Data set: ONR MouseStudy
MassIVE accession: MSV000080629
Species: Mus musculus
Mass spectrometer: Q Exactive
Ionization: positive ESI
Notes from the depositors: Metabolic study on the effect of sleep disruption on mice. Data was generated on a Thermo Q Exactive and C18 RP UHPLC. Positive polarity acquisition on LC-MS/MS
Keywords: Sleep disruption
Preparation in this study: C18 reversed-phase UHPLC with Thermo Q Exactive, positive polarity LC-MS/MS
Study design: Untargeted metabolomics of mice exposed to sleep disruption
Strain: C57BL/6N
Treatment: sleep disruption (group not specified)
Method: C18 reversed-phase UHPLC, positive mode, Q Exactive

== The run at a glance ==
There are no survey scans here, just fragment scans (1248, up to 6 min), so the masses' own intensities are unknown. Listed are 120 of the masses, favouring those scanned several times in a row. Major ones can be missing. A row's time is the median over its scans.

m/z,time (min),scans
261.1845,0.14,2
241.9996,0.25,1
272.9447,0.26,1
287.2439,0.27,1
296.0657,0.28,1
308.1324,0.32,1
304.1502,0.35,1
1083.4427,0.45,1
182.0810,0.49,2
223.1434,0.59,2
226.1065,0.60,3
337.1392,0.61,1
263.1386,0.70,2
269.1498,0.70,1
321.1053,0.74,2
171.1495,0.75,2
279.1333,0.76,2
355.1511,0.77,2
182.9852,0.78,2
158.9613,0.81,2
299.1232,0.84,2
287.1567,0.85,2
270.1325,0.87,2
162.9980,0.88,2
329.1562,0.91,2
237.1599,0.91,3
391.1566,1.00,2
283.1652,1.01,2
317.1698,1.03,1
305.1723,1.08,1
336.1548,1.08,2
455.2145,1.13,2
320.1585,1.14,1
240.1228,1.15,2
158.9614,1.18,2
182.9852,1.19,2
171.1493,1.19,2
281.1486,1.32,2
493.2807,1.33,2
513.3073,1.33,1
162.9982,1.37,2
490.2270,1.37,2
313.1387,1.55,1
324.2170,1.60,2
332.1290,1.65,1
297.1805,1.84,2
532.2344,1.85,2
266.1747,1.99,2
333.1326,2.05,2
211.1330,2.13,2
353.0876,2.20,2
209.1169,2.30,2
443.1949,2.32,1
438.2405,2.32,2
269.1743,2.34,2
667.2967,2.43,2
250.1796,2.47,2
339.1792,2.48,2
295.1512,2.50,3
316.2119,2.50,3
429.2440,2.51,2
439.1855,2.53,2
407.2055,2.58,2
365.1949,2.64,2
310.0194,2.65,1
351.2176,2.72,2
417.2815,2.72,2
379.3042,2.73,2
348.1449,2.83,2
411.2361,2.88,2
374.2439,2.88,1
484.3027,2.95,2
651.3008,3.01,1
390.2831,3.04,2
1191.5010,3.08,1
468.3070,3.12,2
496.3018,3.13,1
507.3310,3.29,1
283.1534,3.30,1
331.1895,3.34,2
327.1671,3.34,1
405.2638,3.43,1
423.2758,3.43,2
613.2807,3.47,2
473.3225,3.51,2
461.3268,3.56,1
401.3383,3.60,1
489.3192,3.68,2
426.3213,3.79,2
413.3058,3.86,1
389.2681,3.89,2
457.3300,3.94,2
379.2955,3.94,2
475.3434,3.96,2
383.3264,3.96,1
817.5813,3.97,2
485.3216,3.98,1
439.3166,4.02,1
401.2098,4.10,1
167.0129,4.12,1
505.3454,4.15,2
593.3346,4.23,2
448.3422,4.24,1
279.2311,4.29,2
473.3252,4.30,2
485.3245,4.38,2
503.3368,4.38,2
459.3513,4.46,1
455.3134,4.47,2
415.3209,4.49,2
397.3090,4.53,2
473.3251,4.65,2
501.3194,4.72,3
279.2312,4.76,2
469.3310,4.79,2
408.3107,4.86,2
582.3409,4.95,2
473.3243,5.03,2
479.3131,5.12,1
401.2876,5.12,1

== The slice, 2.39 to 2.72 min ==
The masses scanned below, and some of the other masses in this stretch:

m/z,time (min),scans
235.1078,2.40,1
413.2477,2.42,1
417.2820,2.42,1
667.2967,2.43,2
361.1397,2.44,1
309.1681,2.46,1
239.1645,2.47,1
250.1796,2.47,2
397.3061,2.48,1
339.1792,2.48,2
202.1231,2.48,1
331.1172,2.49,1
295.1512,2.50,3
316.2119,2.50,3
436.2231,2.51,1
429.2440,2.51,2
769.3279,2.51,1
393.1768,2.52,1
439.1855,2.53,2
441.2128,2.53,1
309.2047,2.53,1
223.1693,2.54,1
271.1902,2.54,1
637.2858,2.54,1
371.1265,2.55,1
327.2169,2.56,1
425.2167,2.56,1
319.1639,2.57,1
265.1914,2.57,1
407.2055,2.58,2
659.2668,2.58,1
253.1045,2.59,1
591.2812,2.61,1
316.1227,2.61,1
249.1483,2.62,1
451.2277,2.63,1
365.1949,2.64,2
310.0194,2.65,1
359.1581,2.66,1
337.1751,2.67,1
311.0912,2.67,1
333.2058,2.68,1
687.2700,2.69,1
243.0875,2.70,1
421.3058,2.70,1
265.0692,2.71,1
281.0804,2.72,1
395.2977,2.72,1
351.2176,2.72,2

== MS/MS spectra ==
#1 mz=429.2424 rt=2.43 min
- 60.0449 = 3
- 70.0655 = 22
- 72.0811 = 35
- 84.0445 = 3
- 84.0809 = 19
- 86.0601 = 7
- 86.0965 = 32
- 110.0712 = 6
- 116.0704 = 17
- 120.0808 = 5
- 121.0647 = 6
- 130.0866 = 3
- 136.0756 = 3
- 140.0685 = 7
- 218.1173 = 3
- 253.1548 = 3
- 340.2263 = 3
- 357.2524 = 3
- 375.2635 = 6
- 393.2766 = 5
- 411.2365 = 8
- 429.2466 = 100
Small ions: 120.0808 C8H10N+, 116.0704 C5H10NO2+, 86.0965 C5H12N+, 86.0601 C4H8NO+, 84.0809 C5H10N+, 84.0445 C4H6NO+, 72.0811 C4H10N+, 70.0655 C4H8N+, 60.0449 C2H6NO+. Often a marker: 120.0808 (phenylalanine immonium), 86.0965 (leucine or isoleucine immonium), 84.0809 (lysine or pipecolate immonium); isomers are possible.

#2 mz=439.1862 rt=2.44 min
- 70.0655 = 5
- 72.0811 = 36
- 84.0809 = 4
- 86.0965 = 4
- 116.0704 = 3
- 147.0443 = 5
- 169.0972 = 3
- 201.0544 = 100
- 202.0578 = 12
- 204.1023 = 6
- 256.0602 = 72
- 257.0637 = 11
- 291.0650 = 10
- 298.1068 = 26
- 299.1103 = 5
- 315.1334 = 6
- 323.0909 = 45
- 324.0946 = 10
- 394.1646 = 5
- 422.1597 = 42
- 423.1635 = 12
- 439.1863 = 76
Likely formula C24H26N2O6 ([M+H]+, ion C24H27N2O6+).
Peaks: 70.0655 C4H8N+ | 72.0811 C4H10N+ | 84.0809 C5H10N+ | 86.0965 C5H12N+ | 147.0443 C9H7O2+ | 201.0544 C12H9O3+ | 204.1023 C12H14NO2+ | 256.0602 C14H10NO4+ | 291.0650 C18H11O4+ | 298.1068 C17H16NO4+ | 315.1334 C17H19N2O4+ | 323.0909 C19H15O5+ | 394.1646 C23H24NO5+ loss of CH3NO | 422.1597 C24H24NO6+ loss of NH3 | 439.1863 precursor

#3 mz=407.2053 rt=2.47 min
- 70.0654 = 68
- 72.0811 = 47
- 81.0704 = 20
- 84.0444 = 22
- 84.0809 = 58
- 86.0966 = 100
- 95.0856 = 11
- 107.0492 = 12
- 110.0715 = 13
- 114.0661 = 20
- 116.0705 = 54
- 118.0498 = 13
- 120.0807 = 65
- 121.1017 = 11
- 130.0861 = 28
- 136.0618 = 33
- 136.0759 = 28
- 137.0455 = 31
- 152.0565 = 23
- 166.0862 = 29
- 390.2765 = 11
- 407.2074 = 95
Small ions: 120.0807 C8H10N+, 118.0498 C4H8NO3+, 116.0705 C5H10NO2+, 95.0856 C7H11+, 86.0966 C5H12N+, 84.0809 C5H10N+, 84.0444 C4H6NO+, 81.0704 C6H9+, 72.0811 C4H10N+, 70.0654 C4H8N+. Often a marker: 120.0807 (phenylalanine immonium), 86.0966 (leucine or isoleucine immonium), 84.0809 (lysine or pipecolate immonium); isomers are possible.

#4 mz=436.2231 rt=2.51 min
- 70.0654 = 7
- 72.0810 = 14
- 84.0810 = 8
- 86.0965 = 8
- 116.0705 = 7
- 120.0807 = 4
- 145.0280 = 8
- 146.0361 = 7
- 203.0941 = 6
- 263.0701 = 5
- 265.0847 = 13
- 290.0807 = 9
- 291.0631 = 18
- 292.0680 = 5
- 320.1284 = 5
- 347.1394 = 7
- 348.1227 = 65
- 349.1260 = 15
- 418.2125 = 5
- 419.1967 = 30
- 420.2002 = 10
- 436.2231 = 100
Likely formula C25H29N3O4 ([M+H]+, ion C25H30N3O4+).
Peaks: 70.0654 C4H8N+ | 72.0810 C4H10N+ | 84.0810 C5H10N+ | 86.0965 C5H12N+ | 116.0705 C5H10NO2+ | 120.0807 C8H10N+ | 145.0280 C9H5O2+ | 146.0361 C9H6O2+• | 263.0701 C17H11O3+ | 290.0807 C18H12NO3+ | 291.0631 C16H9N3O3+• | 320.1284 C20H18NO3+ | 347.1394 C21H19N2O3+ loss of C4H11NO | 348.1227 C21H18NO4+ loss of C4H12N2 | 418.2125 C25H28N3O3+ loss of H2O | 419.1967 C25H27N2O4+ loss of NH3 | 436.2231 precursor
Structure candidates for C25H29N3O4 [M+H]+, most likely first: Cadabicine, O=C1C=Cc2ccc(O)c(c2)Oc2ccc(cc2)C=CC(=O)NCCCNCCCCN1: 28% | O=C1C=Cc2ccc(cc2)Oc2cc(ccc2O)C=CC(=O)NCCCNCCCCN1 (in silico): 8% | not listed: 64%

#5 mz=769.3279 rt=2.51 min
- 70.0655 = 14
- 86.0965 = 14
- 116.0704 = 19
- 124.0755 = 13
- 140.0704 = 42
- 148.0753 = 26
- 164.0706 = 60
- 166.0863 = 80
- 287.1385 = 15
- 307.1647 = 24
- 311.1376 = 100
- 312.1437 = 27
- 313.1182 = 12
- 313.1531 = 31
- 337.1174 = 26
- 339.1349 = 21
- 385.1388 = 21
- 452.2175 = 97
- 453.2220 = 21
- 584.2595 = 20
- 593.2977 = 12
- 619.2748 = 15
Losses from the precursor: C6H8O6 to 593.2977. Small ions: 116.0704 C5H10NO2+, 86.0965 C5H12N+, 70.0655 C4H8N+.

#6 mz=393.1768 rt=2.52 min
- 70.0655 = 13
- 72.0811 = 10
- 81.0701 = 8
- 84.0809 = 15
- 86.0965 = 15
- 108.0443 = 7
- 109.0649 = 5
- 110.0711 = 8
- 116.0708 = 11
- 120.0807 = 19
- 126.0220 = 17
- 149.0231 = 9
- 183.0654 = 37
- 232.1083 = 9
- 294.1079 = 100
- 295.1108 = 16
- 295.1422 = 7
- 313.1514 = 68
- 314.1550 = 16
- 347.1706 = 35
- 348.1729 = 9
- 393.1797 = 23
Tentative composition C18H25N4O6+.
Peaks: 70.0655 C4H8N+ | 72.0811 C4H10N+ | 81.0701 C6H9+ | 84.0809 C5H10N+ | 86.0965 C5H12N+ | 108.0443 C6H6NO+ | 109.0649 C7H9O+ | 110.0711 C5H8N3+ | 116.0708 C5H10NO2+ | 120.0807 C8H10N+ | 149.0231 C8H5O3+ | 232.1083 C12H14N3O2+ | 294.1079 C13H16N3O5+ loss of C5H9NO | 313.1514 C13H21N4O5+ loss of C5H4O | 347.1706 C17H23N4O4+ loss of CH2O2 | 393.1797 precursor

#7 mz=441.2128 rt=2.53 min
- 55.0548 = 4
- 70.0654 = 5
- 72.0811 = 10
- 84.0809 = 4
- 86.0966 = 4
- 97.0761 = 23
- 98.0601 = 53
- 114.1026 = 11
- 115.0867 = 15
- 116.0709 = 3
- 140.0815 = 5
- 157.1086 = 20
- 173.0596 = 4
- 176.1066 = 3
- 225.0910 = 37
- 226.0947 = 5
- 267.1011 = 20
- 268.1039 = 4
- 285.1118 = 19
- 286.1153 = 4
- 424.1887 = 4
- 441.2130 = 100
Likely formula C23H28N4O5 ([M+H]+, ion C23H29N4O5+).
Peaks: 55.0548 C4H7+ | 70.0654 C4H8N+ | 72.0811 C4H10N+ | 84.0809 C5H10N+ | 86.0966 C5H12N+ | 97.0761 C5H9N2+ | 98.0601 C5H8NO+ | 114.1026 C5H12N3+ | 115.0867 C5H11N2O+ | 116.0709 C5H10NO2+ | 140.0815 C6H10N3O+ | 157.1086 C6H13N4O+ | 173.0596 C11H9O2+ | 176.1066 C11H14NO+ | 225.0910 C15H13O2+ | 267.1011 C17H15O3+ | 285.1118 C17H17O4+ | 424.1887 C23H26N3O5+ loss of NH3 | 441.2130 precursor
Structure candidates for C23H28N4O5 [M+H]+, most likely first: N=C(N)NCCCCNC(=O)C1c2cc(CCC(=O)O)ccc2OC1c1ccc(O)cc1 (in silico): 13% | N=C(N)NCCCCNC(=O)C1C(c2ccc(O)cc2)C(C(=O)O)C1c1ccc(O)cc1 (in silico): 3% | not listed: 84%

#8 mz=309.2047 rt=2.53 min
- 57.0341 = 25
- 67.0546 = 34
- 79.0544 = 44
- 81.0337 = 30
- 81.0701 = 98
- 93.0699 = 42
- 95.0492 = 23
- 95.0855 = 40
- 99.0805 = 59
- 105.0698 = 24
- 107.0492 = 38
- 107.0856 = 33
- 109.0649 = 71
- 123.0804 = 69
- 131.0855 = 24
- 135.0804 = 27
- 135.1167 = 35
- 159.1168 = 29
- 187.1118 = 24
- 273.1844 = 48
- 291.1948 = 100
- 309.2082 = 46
Losses from the precursor: H2O to 291.1948, 2 H2O to 273.1844. Small ions: 159.1168 C12H15+, 135.1167 C10H15+, 131.0855 C10H11+, 107.0856 C8H11+, 105.0698 C8H9+, 95.0855 C7H11+, 93.0699 C7H9+, 81.0701 C6H9+, 79.0544 C6H7+, 67.0546 C5H7+, 57.0341 C3H5O+.

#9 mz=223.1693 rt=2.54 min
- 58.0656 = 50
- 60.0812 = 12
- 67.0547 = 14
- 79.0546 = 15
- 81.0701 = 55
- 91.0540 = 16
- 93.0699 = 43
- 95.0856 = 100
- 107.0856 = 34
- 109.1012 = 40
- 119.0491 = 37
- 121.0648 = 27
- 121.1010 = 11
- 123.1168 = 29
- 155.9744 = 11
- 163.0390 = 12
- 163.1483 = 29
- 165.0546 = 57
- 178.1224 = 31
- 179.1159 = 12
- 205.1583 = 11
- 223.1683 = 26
The ion is C14H23O2+.
Peaks: 67.0547 C5H7+ | 79.0546 C6H7+ | 81.0701 C6H9+ | 91.0540 C7H7+ | 93.0699 C7H9+ | 95.0856 C7H11+ | 107.0856 C8H11+ | 109.1012 C8H13+ | 119.0491 C8H7O+ | 121.0648 C8H9O+ | 123.1168 C9H15+ | 163.1483 C12H19+ loss of C2H4O2 | 205.1583 C14H21O+ loss of H2O | 223.1683 precursor
Structure candidates for C14H22O2 [M+H]+, most likely first: 14-methyl-1-oxacyclotetradeca-3,5-dien-2-one, CC1CCCCCCCC=CC=CC(=O)O1: 5% | 13-ethyl-1-oxacyclotrideca-6,9-dien-2-one, CCC1CCC=CCC=CCCCC(=O)O1: 4% | not listed: 91%

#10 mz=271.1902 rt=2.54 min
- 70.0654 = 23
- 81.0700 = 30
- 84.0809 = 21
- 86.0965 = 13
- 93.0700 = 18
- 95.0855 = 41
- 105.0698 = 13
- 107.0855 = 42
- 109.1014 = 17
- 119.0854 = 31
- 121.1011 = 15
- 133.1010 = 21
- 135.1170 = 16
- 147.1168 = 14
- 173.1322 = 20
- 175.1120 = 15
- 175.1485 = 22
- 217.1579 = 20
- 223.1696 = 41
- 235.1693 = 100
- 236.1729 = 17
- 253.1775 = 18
Losses from the precursor: 2 H2O to 235.1693, 3 H2O to 217.1579. Small ions: 135.1170 C10H15+, 109.1014 C8H13+, 107.0855 C8H11+, 95.0855 C7H11+, 93.0700 C7H9+, 86.0965 C5H12N+, 84.0809 C5H10N+, 81.0700 C6H9+, 70.0654 C4H8N+. Often a marker: 84.0809 (lysine or pipecolate immonium), 70.0654 (proline immonium); isomers are possible.

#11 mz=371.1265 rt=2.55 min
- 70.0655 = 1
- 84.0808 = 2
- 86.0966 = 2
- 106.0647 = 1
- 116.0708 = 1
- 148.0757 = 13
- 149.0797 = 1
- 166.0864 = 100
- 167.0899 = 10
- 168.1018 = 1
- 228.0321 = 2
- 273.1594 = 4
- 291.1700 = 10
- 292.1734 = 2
Ranked ion formulas (unconfirmed): C16H23N2O6S+, score 0.35. Losses from the precursor: SO3 to 291.1700.

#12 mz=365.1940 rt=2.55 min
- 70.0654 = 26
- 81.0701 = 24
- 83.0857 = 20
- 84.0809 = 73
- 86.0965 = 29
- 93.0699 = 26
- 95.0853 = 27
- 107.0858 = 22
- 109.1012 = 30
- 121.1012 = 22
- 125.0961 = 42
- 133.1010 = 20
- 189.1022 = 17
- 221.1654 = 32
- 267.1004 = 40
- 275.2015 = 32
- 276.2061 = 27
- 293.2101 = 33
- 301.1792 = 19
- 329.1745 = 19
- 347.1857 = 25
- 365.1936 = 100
Losses from the precursor: 2 H2O to 329.1745, CH2O2 + H2O to 301.1792. Small ions: 133.1010 C10H13+, 109.1012 C8H13+, 107.0858 C8H11+, 95.0853 C7H11+, 93.0699 C7H9+, 86.0965 C5H12N+, 84.0809 C5H10N+, 83.0857 C6H11+, 81.0701 C6H9+, 70.0654 C4H8N+. Often a marker: 86.0965 (leucine or isoleucine immonium), 84.0809 (lysine or pipecolate immonium), 70.0654 (proline immonium); isomers are possible.

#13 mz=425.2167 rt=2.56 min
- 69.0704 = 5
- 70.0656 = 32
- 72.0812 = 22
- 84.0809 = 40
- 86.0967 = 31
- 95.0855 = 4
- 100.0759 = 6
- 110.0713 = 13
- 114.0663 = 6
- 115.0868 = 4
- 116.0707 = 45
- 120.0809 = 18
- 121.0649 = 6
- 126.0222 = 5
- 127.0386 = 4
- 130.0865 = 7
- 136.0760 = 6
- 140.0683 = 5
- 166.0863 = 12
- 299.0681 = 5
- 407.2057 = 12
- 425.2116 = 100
Ranked ion formulas (unconfirmed): C23H29N4O4+, score 0.19. Losses from the precursor: H2O to 407.2057. Small ions: 120.0809 C8H10N+, 116.0707 C5H10NO2+, 115.0868 C5H11N2O+, 95.0855 C7H11+, 86.0967 C5H12N+, 84.0809 C5H10N+, 72.0812 C4H10N+, 70.0656 C4H8N+, 69.0704 C5H9+. Often a marker: 120.0809 (phenylalanine immonium), 86.0967 (leucine or isoleucine immonium), 84.0809 (lysine or pipecolate immonium); isomers are possible.

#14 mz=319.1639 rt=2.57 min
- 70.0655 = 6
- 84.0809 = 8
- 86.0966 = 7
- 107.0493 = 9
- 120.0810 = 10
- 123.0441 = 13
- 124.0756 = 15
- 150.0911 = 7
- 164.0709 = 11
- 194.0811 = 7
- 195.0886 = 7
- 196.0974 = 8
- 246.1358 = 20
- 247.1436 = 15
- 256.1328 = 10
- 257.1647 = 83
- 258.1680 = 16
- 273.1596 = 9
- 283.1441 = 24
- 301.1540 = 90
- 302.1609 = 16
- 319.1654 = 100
Likely formula C17H22N2O4 ([M+H]+, ion C17H23N2O4+).
Peaks: 70.0655 C4H8N+ | 84.0809 C5H10N+ | 86.0966 C5H12N+ | 107.0493 C7H7O+ | 120.0810 C8H10N+ | 123.0441 C7H7O2+ | 124.0756 C7H10NO+ | 150.0911 C9H12NO+ | 164.0709 C9H10NO2+ | 194.0811 C10H12NO3+ | 196.0974 C10H14NO3+ | 246.1358 C14H18N2O2+• | 247.1436 C14H19N2O2+ loss of C3H4O2 | 256.1328 C16H18NO2+ loss of CH5NO2 | 257.1647 C16H21N2O+ loss of CH2O3 | 273.1596 C16H21N2O2+ loss of CH2O2 | 283.1441 C17H19N2O2+ loss of 2 H2O | 301.1540 C17H21N2O3+ loss of H2O | 302.1609 C17H22N2O3+• | 319.1654 precursor

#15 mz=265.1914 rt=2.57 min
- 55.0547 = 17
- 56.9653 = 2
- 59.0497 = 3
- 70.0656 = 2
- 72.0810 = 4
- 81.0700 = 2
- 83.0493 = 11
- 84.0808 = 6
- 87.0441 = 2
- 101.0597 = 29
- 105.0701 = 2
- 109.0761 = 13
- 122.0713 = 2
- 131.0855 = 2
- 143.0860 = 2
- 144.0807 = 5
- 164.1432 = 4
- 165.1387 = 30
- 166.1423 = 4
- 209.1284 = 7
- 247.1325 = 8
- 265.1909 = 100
Tentative composition C15H25N2O2+.
Peaks: 55.0547 C4H7+ | 59.0497 C3H7O+ | 70.0656 C4H8N+ | 72.0810 C4H10N+ | 81.0700 C6H9+ | 83.0493 C5H7O+ | 84.0808 C5H10N+ | 87.0441 C4H7O2+ | 101.0597 C5H9O2+ | 105.0701 C8H9+ | 109.0761 C6H9N2+ | 131.0855 C10H11+ | 143.0860 C11H11+ | 144.0807 C10H10N+ | 164.1432 C11H18N+ | 165.1387 C10H17N2+ | 209.1284 C11H17N2O2+ loss of C4H8 | 265.1909 precursor

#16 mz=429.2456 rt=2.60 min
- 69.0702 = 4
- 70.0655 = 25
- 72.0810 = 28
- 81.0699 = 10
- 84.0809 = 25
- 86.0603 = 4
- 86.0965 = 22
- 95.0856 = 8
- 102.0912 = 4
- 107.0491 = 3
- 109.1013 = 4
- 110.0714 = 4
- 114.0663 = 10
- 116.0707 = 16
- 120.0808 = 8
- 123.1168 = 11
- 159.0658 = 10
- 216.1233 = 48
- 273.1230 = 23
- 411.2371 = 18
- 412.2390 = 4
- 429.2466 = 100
Losses from the precursor: H2O to 411.2371. Small ions: 123.1168 C9H15+, 120.0808 C8H10N+, 116.0707 C5H10NO2+, 109.1013 C8H13+, 95.0856 C7H11+, 86.0965 C5H12N+, 86.0603 C4H8NO+, 84.0809 C5H10N+, 81.0699 C6H9+, 72.0810 C4H10N+, 70.0655 C4H8N+, 69.0702 C5H9+. Often a marker: 120.0808 (phenylalanine immonium), 86.0965 (leucine or isoleucine immonium), 84.0809 (lysine or pipecolate immonium); isomers are possible.

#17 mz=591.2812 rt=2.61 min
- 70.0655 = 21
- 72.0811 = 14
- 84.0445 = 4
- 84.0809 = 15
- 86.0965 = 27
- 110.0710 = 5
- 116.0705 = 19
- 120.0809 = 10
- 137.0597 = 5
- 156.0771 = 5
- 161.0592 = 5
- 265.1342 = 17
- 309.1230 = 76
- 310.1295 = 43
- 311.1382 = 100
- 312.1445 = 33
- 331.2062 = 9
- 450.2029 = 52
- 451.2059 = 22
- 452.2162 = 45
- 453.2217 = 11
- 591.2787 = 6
Small ions: 120.0809 C8H10N+, 116.0705 C5H10NO2+, 86.0965 C5H12N+, 84.0809 C5H10N+, 72.0811 C4H10N+, 70.0655 C4H8N+. Often a marker: 86.0965 (leucine or isoleucine immonium), 70.0655 (proline immonium); isomers are possible.

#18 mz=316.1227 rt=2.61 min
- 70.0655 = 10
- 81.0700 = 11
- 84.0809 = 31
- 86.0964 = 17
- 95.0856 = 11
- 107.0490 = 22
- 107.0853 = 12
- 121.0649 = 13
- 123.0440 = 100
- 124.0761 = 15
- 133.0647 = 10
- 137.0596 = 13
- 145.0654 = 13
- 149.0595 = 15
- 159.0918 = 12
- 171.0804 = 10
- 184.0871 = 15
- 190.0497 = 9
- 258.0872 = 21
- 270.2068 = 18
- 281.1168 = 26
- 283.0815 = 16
Small ions: 159.0918 C10H11N2+, 124.0761 C7H10NO+, 107.0853 C8H11+, 95.0856 C7H11+, 86.0964 C5H12N+, 84.0809 C5H10N+, 81.0700 C6H9+, 70.0655 C4H8N+. Often a marker: 86.0964 (leucine or isoleucine immonium), 84.0809 (lysine or pipecolate immonium); isomers are possible.

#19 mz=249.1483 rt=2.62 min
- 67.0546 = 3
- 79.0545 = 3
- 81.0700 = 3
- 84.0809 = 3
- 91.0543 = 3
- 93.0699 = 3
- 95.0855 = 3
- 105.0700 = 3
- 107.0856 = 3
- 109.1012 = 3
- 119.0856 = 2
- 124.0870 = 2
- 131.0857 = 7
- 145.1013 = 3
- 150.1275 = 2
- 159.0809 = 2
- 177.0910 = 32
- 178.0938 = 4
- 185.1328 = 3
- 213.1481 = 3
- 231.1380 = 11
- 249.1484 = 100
Precursor ion composition C15H21O3+; no structure assigned.
Peaks: 67.0546 C5H7+ | 79.0545 C6H7+ | 81.0700 C6H9+ | 91.0543 C7H7+ | 93.0699 C7H9+ | 95.0855 C7H11+ | 105.0700 C8H9+ | 107.0856 C8H11+ | 109.1012 C8H13+ | 119.0856 C9H11+ | 131.0857 C10H11+ | 145.1013 C11H13+ | 159.0809 C11H11O+ loss of C4H10O2 | 177.0910 C11H13O2+ loss of C4H8O | 185.1328 C14H17+ loss of CH2O2 + H2O | 231.1380 C15H19O2+ loss of H2O | 249.1484 precursor

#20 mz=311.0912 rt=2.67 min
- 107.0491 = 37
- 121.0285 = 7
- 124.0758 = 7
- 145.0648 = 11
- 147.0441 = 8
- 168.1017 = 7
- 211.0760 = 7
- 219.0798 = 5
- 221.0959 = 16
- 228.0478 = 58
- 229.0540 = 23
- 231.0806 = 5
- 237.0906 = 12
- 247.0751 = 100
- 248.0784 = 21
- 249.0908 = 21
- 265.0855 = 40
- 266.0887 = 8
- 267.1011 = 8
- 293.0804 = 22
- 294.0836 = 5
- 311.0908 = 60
The ion is C18H15O5+.
Peaks: 107.0491 C7H7O+ | 121.0285 C7H5O2+ | 145.0648 C10H9O+ | 147.0441 C9H7O2+ | 211.0760 C14H11O2+ | 219.0798 C16H11O+ loss of C2H4O4 | 221.0959 C16H13O+ loss of C2H2O4 | 231.0806 C17H11O+ loss of CH4O4 | 237.0906 C16H13O2+ loss of C2H2O3 | 247.0751 C17H11O2+ loss of CH2O2 + H2O | 249.0908 C17H13O2+ loss of CH2O3 | 265.0855 C17H13O3+ loss of CH2O2 | 267.1011 C17H15O3+ loss of CO2 | 293.0804 C18H13O4+ loss of H2O | 311.0908 precursor

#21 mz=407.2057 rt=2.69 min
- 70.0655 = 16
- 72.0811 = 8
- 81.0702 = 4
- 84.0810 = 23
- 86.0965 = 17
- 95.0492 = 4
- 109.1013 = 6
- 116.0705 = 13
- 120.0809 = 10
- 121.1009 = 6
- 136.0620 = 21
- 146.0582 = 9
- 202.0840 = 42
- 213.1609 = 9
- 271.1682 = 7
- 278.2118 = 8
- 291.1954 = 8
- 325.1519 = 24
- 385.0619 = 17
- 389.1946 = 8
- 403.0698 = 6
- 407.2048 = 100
Losses from the precursor: H2O to 389.1946. Small ions: 120.0809 C8H10N+, 116.0705 C5H10NO2+, 109.1013 C8H13+, 86.0965 C5H12N+, 84.0810 C5H10N+, 81.0702 C6H9+, 72.0811 C4H10N+, 70.0655 C4H8N+. Often a marker: 120.0809 (phenylalanine immonium), 86.0965 (leucine or isoleucine immonium), 84.0810 (lysine or pipecolate immonium); isomers are possible.

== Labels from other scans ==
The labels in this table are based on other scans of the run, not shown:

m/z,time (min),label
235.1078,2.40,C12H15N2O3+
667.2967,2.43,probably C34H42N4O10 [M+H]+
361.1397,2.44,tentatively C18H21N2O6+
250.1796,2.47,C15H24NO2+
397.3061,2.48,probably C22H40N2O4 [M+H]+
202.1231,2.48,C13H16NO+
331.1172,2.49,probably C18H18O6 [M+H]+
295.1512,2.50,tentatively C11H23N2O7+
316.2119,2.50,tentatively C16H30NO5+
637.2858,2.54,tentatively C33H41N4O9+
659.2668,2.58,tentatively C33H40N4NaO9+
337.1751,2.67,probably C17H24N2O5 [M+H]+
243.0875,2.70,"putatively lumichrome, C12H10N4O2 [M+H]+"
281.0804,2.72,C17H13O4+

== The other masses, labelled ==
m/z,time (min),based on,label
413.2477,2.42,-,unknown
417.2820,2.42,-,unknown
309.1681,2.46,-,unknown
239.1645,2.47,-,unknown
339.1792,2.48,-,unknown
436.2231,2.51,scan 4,probably C25H29N3O4 [M+H]+
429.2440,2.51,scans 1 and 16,unknown
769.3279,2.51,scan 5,unknown
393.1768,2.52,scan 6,tentatively C18H25N4O6+
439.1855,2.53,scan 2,probably C24H26N2O6 [M+H]+
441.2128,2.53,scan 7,probably C23H28N4O5 [M+H]+
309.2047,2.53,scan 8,unknown
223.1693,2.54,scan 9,C14H23O2+
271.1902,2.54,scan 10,unknown
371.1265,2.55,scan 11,unknown
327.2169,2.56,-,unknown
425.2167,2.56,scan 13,unknown
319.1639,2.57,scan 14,probably C17H22N2O4 [M+H]+
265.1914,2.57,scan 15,tentatively C15H25N2O2+
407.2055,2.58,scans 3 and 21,unknown
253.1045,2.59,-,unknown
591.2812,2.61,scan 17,unknown
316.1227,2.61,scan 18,unknown
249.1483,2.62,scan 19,C15H21O3+
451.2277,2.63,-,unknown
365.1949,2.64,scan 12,unknown
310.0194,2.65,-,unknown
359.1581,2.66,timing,probably [M+Na]+ of the molecule that gives 337.1751 (C17H24N2O5)
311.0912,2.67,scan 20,C18H15O5+
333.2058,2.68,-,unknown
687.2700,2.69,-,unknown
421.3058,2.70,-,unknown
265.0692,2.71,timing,probably [M+Na]+ of the molecule that gives 243.0875 (putatively lumichrome)
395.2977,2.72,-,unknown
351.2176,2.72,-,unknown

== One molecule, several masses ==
- At 2.67 min, 2 masses probably come from one molecule, C17H24N2O5: 337.1751 [M+H]+ and 359.1581 [M+Na]+.
- At 2.70 min, 2 masses probably come from one molecule, putatively lumichrome (C12H10N4O2): 243.0875 [M+H]+ and 265.0692 [M+Na]+.